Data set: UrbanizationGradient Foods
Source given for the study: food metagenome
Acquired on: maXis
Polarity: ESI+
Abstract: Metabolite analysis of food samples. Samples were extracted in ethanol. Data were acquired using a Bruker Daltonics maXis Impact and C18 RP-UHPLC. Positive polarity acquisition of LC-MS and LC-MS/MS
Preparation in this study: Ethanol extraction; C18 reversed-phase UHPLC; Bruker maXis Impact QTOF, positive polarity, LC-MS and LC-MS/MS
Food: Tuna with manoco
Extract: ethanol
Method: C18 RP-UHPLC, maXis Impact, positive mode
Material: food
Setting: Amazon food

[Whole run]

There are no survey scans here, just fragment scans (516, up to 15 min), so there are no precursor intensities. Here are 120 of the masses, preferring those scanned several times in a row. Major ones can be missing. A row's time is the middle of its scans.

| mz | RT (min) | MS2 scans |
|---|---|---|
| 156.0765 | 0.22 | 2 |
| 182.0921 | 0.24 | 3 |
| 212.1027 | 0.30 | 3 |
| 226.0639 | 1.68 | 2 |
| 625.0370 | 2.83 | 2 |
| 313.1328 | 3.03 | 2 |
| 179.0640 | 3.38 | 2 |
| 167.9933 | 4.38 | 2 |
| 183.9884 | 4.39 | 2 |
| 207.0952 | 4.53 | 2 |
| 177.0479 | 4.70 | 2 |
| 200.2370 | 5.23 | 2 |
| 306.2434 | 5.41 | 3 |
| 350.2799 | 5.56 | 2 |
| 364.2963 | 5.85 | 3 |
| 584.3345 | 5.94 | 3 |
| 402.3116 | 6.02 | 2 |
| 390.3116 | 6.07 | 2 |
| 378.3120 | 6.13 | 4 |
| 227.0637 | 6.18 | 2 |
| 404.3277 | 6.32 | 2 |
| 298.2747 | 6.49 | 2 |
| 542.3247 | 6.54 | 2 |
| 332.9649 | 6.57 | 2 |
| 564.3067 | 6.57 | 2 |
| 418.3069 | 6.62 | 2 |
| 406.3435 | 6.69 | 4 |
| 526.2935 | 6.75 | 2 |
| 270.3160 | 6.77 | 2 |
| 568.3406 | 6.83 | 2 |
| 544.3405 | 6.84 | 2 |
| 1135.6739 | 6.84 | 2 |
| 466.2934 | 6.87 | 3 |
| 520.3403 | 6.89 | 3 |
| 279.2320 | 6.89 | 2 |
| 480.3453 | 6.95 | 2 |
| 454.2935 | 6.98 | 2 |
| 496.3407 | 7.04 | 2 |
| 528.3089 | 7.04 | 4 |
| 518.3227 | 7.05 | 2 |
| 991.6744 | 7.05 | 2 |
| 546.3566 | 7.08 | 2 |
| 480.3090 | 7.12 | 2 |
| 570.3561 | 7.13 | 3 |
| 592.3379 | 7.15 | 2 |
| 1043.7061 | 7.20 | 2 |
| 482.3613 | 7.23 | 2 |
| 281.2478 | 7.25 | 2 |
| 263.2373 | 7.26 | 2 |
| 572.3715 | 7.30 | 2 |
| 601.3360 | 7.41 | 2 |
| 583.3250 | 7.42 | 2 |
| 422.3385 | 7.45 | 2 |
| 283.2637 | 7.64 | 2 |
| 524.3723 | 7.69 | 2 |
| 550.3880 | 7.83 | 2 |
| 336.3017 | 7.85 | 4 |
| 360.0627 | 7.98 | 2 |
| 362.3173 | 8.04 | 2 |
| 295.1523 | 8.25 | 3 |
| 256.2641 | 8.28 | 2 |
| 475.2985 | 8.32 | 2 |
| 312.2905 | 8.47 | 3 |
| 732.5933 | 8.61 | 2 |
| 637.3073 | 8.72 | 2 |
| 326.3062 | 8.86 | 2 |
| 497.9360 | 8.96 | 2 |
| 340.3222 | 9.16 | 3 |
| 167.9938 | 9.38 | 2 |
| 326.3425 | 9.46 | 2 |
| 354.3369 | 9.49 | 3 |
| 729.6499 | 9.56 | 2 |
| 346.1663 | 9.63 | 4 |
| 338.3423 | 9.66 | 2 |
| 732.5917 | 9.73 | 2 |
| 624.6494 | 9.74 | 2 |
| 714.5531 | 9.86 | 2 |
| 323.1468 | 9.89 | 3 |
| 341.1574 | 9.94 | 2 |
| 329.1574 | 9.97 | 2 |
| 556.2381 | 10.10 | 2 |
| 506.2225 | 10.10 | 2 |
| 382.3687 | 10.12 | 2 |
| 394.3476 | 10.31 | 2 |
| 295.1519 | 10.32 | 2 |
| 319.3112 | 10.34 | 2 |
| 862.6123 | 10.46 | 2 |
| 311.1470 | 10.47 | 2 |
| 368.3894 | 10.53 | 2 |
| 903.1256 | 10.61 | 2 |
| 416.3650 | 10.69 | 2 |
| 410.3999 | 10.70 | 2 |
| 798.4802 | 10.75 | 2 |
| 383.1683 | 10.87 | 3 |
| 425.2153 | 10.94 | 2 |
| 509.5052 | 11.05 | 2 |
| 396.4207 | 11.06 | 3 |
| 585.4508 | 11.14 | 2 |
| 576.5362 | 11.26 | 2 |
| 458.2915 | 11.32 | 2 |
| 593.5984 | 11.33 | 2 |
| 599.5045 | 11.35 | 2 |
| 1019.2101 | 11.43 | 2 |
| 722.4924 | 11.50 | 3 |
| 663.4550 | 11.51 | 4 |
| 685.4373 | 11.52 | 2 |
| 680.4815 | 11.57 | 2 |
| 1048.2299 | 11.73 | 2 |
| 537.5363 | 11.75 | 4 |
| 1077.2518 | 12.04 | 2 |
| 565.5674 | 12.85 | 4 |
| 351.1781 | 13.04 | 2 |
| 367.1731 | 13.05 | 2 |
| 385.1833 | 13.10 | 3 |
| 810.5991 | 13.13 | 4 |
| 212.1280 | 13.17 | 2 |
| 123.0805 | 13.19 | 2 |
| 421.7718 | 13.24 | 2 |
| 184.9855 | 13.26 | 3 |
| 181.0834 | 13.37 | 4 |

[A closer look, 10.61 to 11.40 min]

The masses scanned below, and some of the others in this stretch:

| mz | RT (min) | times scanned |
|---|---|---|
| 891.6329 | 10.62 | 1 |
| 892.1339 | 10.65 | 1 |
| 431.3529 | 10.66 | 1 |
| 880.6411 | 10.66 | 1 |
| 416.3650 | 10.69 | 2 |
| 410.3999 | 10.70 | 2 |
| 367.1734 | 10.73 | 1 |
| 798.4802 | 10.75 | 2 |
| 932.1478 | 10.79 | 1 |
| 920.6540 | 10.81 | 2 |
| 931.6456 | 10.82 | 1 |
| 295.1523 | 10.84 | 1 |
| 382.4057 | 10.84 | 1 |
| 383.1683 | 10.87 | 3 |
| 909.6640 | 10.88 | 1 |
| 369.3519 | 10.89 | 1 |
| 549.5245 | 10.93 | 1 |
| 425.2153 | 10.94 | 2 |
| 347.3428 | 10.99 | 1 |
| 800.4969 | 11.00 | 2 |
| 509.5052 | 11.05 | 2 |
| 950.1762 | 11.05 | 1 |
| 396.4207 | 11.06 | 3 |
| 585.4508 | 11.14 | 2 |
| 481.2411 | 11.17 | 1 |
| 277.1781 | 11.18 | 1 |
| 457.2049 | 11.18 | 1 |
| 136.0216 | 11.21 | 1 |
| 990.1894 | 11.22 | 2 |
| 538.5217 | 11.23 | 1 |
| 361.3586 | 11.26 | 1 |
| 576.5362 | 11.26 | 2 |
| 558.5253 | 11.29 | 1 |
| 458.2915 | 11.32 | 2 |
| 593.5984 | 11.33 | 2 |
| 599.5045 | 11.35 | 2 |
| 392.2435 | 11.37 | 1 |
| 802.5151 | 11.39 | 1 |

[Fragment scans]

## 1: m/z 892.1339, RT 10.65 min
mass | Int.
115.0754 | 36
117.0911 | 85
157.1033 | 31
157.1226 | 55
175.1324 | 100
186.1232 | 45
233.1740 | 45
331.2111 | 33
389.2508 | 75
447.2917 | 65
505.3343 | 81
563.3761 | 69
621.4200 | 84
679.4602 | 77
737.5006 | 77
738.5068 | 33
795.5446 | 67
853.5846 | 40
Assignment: Small ions: 157.1226 C9H17O2+, 117.0911 C6H13O2+, 115.0754 C6H11O2+.

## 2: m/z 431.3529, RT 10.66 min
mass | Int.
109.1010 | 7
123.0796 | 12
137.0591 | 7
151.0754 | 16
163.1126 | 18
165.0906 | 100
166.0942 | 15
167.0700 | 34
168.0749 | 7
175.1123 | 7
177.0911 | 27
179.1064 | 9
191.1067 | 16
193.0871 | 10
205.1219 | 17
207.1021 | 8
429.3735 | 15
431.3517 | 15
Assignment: Formula candidates: C28H47O3+ 0.85. Under C28H47O3+: fragments: 207.1021 C12H15O3+, 205.1219 C13H17O2+, 191.1067 C12H15O2+, 179.1064 C11H15O2+, 177.0911 C11H13O2+, 175.1123 C12H15O+, 167.0700 C9H11O3+, 165.0906 C10H13O2+, 163.1126 C11H15O+, 151.0754 C9H11O2+, 137.0591 C8H9O2+, 123.0796 C8H11O+, 109.1010 C8H13+.

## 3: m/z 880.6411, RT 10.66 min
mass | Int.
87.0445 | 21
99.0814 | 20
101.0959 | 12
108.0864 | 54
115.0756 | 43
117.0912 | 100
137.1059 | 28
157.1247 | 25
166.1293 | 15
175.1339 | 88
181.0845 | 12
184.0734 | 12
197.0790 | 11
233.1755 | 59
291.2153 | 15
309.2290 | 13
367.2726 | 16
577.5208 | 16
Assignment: Small ions: 117.0912 C6H13O2+, 115.0756 C6H11O2+, 87.0445 C4H7O2+.

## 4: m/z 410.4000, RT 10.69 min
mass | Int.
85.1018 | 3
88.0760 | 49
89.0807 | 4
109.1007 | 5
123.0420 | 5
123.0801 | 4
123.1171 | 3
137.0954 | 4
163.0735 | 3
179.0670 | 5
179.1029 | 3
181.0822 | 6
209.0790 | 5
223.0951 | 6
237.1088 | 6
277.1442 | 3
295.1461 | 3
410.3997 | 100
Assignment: Formula candidates: C26H52NO2+ 0.56. The first would be C26H51NO2 as [M+H]+. Under C26H52NO2+: peaks explained: 137.0954 C9H13O+, 123.1171 C9H15+, 123.0801 C8H11O+, 109.1007 C8H13+, 88.0760 C4H10NO+, 85.1018 C6H13+.

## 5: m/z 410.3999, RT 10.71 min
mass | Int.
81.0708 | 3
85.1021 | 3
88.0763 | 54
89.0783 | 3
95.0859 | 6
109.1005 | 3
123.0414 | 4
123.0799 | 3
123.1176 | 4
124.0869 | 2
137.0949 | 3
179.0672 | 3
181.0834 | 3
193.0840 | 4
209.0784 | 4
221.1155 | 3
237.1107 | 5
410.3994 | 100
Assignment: Formula candidates: C26H52NO2+ 0.64. The first would be C26H51NO2 as [M+H]+. Under C26H52NO2+: fragments: 123.1176 C9H15+, 123.0799 C8H11O+, 109.1005 C8H13+, 95.0859 C7H11+, 88.0763 C4H10NO+, 85.1021 C6H13+, 81.0708 C6H9+.

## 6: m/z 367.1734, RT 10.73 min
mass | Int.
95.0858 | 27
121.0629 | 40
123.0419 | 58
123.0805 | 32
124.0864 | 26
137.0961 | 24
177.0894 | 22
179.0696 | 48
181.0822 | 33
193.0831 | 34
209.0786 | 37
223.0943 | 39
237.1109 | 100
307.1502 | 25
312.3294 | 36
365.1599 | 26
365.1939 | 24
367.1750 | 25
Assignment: Tentative composition C17H28NaO7+. This spectrum alone may not be enough to confirm it. (p = 0.67).
Assigned peaks:
  95.0858 C7H11+
  121.0629 C6H10NaO+
  123.0805 C8H11O+
  137.0961 C9H13O+
  177.0894 C9H14NaO2+
  179.0696 C10H11O3+
  193.0831 C9H14NaO3+
  209.0786 C9H14NaO4+
  223.0943 C10H16NaO4+
  237.1109 C11H18NaO4+
  367.1750 precursor

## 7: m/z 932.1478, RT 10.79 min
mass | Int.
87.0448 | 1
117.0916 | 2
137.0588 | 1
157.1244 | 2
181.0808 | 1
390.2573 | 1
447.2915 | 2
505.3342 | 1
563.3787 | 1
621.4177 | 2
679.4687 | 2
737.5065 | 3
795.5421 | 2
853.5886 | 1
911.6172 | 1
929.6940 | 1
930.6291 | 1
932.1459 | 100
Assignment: Small ions: 117.0916 C6H13O2+, 87.0448 C4H7O2+.

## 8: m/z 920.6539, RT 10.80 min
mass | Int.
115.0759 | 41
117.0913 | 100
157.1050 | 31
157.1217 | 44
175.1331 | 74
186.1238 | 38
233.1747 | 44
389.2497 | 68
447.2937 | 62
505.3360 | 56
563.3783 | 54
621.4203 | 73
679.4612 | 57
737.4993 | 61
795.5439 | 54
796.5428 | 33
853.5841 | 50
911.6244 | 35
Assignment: Small ions: 117.0913 C6H13O2+, 115.0759 C6H11O2+.

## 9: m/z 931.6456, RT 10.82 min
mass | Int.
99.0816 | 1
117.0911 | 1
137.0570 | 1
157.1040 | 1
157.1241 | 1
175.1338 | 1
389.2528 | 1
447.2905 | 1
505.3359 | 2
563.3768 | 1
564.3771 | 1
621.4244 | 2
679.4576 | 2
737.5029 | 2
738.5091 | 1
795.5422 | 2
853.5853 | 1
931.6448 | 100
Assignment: Small ions: 117.0911 C6H13O2+.

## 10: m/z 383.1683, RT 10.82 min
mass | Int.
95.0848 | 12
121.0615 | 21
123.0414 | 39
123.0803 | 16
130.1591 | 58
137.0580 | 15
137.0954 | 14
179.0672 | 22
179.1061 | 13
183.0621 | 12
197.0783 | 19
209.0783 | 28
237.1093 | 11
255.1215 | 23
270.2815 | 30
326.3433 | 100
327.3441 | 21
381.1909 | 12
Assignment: Tentative composition C17H28NaO8+. (p = 0.53).
Assigned peaks:
  95.0848 C7H11+
  121.0615 C6H10NaO+
  123.0803 C8H11O+
  137.0580 C6H10NaO2+
  137.0954 C9H13O+
  179.0672 C8H12NaO3+
  179.1061 C11H15O2+
  183.0621 C7H12NaO4+
  197.0783 C8H14NaO4+
  209.0783 C9H14NaO4+
  237.1093 C11H18NaO4+
  255.1215 C11H20NaO5+

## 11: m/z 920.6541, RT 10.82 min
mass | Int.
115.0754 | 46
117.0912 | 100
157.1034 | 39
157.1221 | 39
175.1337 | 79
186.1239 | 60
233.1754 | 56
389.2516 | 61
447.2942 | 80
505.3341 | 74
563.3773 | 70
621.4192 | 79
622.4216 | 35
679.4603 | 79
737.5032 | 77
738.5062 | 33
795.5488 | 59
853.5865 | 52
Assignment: Small ions: 117.0912 C6H13O2+, 115.0754 C6H11O2+.

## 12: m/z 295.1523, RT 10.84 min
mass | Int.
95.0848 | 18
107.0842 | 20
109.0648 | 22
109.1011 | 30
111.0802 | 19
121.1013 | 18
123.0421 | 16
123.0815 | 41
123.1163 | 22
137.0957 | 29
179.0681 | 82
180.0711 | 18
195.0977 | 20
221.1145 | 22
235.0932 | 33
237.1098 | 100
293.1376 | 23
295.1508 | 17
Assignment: Small ions: 123.1163 C9H15+, 121.1013 C9H13+, 109.1011 C8H13+, 109.0648 C7H9O+. Formula candidates: C14H22F3O3+ 0.15.

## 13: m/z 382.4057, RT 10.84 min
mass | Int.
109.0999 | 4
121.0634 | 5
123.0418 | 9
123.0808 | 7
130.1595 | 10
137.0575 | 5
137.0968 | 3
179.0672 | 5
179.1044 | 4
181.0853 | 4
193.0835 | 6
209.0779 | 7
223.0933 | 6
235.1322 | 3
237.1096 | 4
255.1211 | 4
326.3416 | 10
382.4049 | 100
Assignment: Tentative composition C25H52NO+.

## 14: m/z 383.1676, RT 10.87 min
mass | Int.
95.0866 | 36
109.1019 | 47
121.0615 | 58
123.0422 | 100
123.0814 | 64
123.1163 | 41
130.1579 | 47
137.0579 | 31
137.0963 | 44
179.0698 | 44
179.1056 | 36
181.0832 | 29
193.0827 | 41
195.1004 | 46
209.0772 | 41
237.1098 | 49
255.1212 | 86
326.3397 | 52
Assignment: Precursor loses C6H10O4 to 237.1098. Small ions: 137.0963 C9H13O+, 123.1163 C9H15+, 109.1019 C8H13+.

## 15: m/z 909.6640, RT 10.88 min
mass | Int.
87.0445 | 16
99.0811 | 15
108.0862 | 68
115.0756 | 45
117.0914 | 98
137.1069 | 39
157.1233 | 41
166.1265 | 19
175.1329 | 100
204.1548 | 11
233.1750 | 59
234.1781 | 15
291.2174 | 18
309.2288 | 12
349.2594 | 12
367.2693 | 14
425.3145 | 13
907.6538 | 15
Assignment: Small ions: 137.1069 C8H13N2+, 117.0914 C6H13O2+, 115.0756 C6H11O2+, 99.0811 C6H11O+, 87.0445 C4H7O2+.

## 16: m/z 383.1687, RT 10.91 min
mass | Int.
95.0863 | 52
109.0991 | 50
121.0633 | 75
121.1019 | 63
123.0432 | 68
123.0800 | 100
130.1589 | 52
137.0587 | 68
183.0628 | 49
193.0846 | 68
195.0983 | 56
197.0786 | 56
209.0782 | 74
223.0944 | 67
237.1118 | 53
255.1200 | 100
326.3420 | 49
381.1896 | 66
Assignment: Tentative composition C19H27O8+. This spectrum alone may not be enough to confirm it.

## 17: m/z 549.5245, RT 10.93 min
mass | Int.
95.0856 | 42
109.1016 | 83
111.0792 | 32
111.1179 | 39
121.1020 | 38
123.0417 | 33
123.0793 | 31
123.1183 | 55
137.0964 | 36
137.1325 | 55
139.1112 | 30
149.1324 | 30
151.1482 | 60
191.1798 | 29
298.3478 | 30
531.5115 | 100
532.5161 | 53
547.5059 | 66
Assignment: Small ions: 151.1482 C11H19+, 149.1324 C11H17+, 137.1325 C10H17+, 137.0964 C9H13O+, 121.1020 C9H13+, 109.1016 C8H13+, 95.0856 C7H11+.

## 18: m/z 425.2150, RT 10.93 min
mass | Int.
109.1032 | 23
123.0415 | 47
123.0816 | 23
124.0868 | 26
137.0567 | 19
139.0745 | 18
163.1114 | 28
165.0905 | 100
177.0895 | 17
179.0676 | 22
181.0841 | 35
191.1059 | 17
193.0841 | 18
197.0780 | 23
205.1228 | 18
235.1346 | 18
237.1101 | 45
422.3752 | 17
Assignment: Tentative composition C20H34NaO8+. This spectrum alone may not be enough to confirm it. (p = 0.64).
Assigned peaks:
  137.0567 C6H10NaO2+
  139.0745 C8H11O2+
  163.1114 C11H15O+
  165.0905 C10H13O2+
  177.0895 C9H14NaO2+
  179.0676 C8H12NaO3+
  181.0841 C8H14NaO3+
  191.1059 C12H15O2+
  193.0841 C9H14NaO3+
  197.0780 C8H14NaO4+
  205.1228 C13H17O2+
  237.1101 C11H18NaO4+

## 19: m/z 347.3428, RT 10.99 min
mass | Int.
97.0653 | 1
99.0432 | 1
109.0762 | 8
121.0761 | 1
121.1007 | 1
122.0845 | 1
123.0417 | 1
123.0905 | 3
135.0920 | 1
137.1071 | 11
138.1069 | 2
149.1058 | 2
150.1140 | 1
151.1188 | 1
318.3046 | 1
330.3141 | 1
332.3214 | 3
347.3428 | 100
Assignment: Tentative composition C23H43N2+. (p = 0.58).
Assigned peaks:
  109.0762 C6H9N2+
  121.0761 C7H9N2+
  121.1007 C9H13+
  122.0845 C7H10N2+•
  135.0920 C8H11N2+
  137.1071 C8H13N2+
  318.3046 C21H38N2+•
  330.3141 C23H40N+ (loss of NH3)
  347.3428 precursor

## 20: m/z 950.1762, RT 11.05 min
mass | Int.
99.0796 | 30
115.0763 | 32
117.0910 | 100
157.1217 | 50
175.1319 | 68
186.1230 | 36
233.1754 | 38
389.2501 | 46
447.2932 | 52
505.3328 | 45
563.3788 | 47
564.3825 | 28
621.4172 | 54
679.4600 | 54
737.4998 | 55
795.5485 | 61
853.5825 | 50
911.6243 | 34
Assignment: Small ions: 117.0910 C6H13O2+.

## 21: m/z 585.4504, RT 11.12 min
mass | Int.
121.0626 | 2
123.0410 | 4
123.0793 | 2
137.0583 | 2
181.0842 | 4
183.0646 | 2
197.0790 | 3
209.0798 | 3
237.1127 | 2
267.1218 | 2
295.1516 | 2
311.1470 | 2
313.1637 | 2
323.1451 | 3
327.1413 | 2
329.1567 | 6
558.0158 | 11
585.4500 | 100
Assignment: Not annotated.

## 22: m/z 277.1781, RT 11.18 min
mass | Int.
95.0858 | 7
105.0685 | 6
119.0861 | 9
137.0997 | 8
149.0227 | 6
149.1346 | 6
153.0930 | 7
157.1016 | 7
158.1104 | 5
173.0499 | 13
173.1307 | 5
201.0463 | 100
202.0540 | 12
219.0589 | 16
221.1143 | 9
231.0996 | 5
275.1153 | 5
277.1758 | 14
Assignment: Small ions: 95.0858 C7H11+.

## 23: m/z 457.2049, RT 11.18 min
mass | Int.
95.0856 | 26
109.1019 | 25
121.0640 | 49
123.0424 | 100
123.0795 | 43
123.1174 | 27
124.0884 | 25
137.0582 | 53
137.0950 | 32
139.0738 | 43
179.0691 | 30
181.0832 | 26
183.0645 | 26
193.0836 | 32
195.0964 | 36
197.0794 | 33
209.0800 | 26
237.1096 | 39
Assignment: Tentative composition C20H34NaO10+. This spectrum alone may not be enough to confirm it. (p = 0.62).
Assigned peaks:
  95.0856 C7H11+
  109.1019 C8H13+
  121.0640 C8H9O+
  123.0795 C8H11O+
  123.1174 C9H15+
  137.0582 C6H10NaO2+
  139.0738 C6H12NaO2+
  181.0832 C8H14NaO3+
  183.0645 C9H11O4+
  193.0836 C9H14NaO3+
  197.0794 C8H14NaO4+
  209.0800 C11H13O4+
  237.1096 C11H18NaO4+

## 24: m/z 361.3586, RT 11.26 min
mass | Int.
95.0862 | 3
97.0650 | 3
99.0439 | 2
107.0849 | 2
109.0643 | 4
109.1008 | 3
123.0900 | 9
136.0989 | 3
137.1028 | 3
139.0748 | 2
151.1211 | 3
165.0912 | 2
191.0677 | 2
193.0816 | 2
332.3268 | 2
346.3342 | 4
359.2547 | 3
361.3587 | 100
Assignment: Small ions: 109.1008 C8H13+, 107.0849 C8H11+, 97.0650 C6H9O+, 95.0862 C7H11+.

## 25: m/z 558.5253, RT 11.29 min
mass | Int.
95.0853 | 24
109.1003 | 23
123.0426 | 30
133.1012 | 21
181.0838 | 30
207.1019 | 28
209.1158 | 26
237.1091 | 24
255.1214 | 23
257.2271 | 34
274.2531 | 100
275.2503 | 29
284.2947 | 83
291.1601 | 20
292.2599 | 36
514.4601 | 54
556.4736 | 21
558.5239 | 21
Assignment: Tentative composition C37H68NO2+.

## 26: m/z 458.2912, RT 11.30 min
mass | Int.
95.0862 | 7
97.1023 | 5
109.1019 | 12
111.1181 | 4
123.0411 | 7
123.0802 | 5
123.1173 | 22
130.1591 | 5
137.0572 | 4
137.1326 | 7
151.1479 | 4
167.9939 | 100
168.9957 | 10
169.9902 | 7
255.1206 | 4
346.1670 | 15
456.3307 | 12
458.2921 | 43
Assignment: Tentative composition C27H40NO5+. This spectrum alone may not be enough to confirm it. (p = 0.62).
Assigned peaks:
  95.0862 C7H11+
  109.1019 C8H13+
  123.0802 C8H11O+
  123.1173 C9H15+
  130.1591 C8H20N+
  137.1326 C10H17+
  458.2921 precursor

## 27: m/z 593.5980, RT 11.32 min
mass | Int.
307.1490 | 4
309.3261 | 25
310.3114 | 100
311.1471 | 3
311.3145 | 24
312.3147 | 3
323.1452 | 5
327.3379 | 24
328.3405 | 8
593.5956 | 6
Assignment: [M+H]+ of C38H76N2O2; probably CCCCCCCCCCCCCCCCCC(=O)NCCNC(=O)CCCCCCCCCCCCCCCCC or a near isomer. (p = 0.73). Class: Fatty Acyls.
Assigned peaks:
  309.3261 C20H41N2+
  310.3114 C20H40NO+
  327.3379 C20H43N2O+
  593.5956 precursor

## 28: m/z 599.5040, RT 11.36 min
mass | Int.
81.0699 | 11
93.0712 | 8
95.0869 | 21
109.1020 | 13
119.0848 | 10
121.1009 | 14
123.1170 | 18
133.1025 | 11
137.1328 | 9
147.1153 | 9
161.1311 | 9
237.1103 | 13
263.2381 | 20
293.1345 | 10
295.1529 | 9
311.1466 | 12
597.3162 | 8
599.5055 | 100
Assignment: Tentative composition C39H67O4+.

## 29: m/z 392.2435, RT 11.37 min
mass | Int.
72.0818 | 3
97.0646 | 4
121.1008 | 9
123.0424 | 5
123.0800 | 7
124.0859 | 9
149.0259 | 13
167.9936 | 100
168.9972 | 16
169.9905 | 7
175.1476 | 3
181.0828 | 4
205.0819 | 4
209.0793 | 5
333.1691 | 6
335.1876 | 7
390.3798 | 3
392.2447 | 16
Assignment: Formula candidates: C22H34NO5+ 0.50. Under C22H34NO5+: peaks explained: 333.1691 C19H25O5+, 123.0800 C8H11O+, 121.1008 C9H13+, 97.0646 C6H9O+.

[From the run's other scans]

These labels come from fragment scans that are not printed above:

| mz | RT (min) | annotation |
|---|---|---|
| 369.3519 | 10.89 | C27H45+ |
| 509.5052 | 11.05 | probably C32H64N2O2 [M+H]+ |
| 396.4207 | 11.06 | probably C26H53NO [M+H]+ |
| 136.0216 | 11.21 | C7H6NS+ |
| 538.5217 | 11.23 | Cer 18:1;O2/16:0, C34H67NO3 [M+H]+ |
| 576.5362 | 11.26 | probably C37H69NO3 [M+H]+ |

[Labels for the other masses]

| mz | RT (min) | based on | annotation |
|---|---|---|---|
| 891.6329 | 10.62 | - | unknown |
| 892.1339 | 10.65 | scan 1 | unknown |
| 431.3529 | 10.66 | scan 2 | unknown |
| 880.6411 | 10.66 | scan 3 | unknown |
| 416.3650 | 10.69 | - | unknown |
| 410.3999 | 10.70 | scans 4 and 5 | unknown |
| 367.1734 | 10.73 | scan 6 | tentatively C17H28NaO7+ |
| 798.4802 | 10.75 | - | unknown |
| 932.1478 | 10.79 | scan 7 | unknown |
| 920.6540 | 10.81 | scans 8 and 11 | unknown |
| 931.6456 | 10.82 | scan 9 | unknown |
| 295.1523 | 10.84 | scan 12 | unknown |
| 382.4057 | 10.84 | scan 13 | tentatively C25H52NO+ |
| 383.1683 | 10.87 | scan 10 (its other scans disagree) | tentatively C17H28NaO8+ |
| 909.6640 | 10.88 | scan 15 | unknown |
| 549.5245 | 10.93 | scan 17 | unknown |
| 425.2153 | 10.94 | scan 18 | tentatively C20H34NaO8+ |
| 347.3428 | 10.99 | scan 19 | tentatively C23H43N2+ |
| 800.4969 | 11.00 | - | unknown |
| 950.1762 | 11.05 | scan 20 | unknown |
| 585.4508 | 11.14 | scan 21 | unknown |
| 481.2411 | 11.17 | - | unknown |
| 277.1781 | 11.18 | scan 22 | unknown |
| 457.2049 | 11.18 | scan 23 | tentatively C20H34NaO10+ |
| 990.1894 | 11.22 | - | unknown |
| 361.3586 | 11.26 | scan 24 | unknown |
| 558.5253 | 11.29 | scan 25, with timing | probably [M+H-H2O]+ of the molecule that gives 576.5362 (C37H69NO3) |
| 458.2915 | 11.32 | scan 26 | tentatively C27H40NO5+ |
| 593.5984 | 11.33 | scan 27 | likely CCCCCCCCCCCCCCCCCC(=O)NCCNC(=O)CCCCCCCCCCCCCCCCC or an isomer, C38H76N2O2 [M+H]+, usually a lab contaminant |
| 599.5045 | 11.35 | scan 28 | tentatively C39H67O4+ |
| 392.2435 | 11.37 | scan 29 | unknown |
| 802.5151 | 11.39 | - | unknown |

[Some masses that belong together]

- At 11.26 min, 2 masses probably come from one molecule, C37H69NO3: 576.5362 [M+H]+ and 558.5253 [M+H-H2O]+.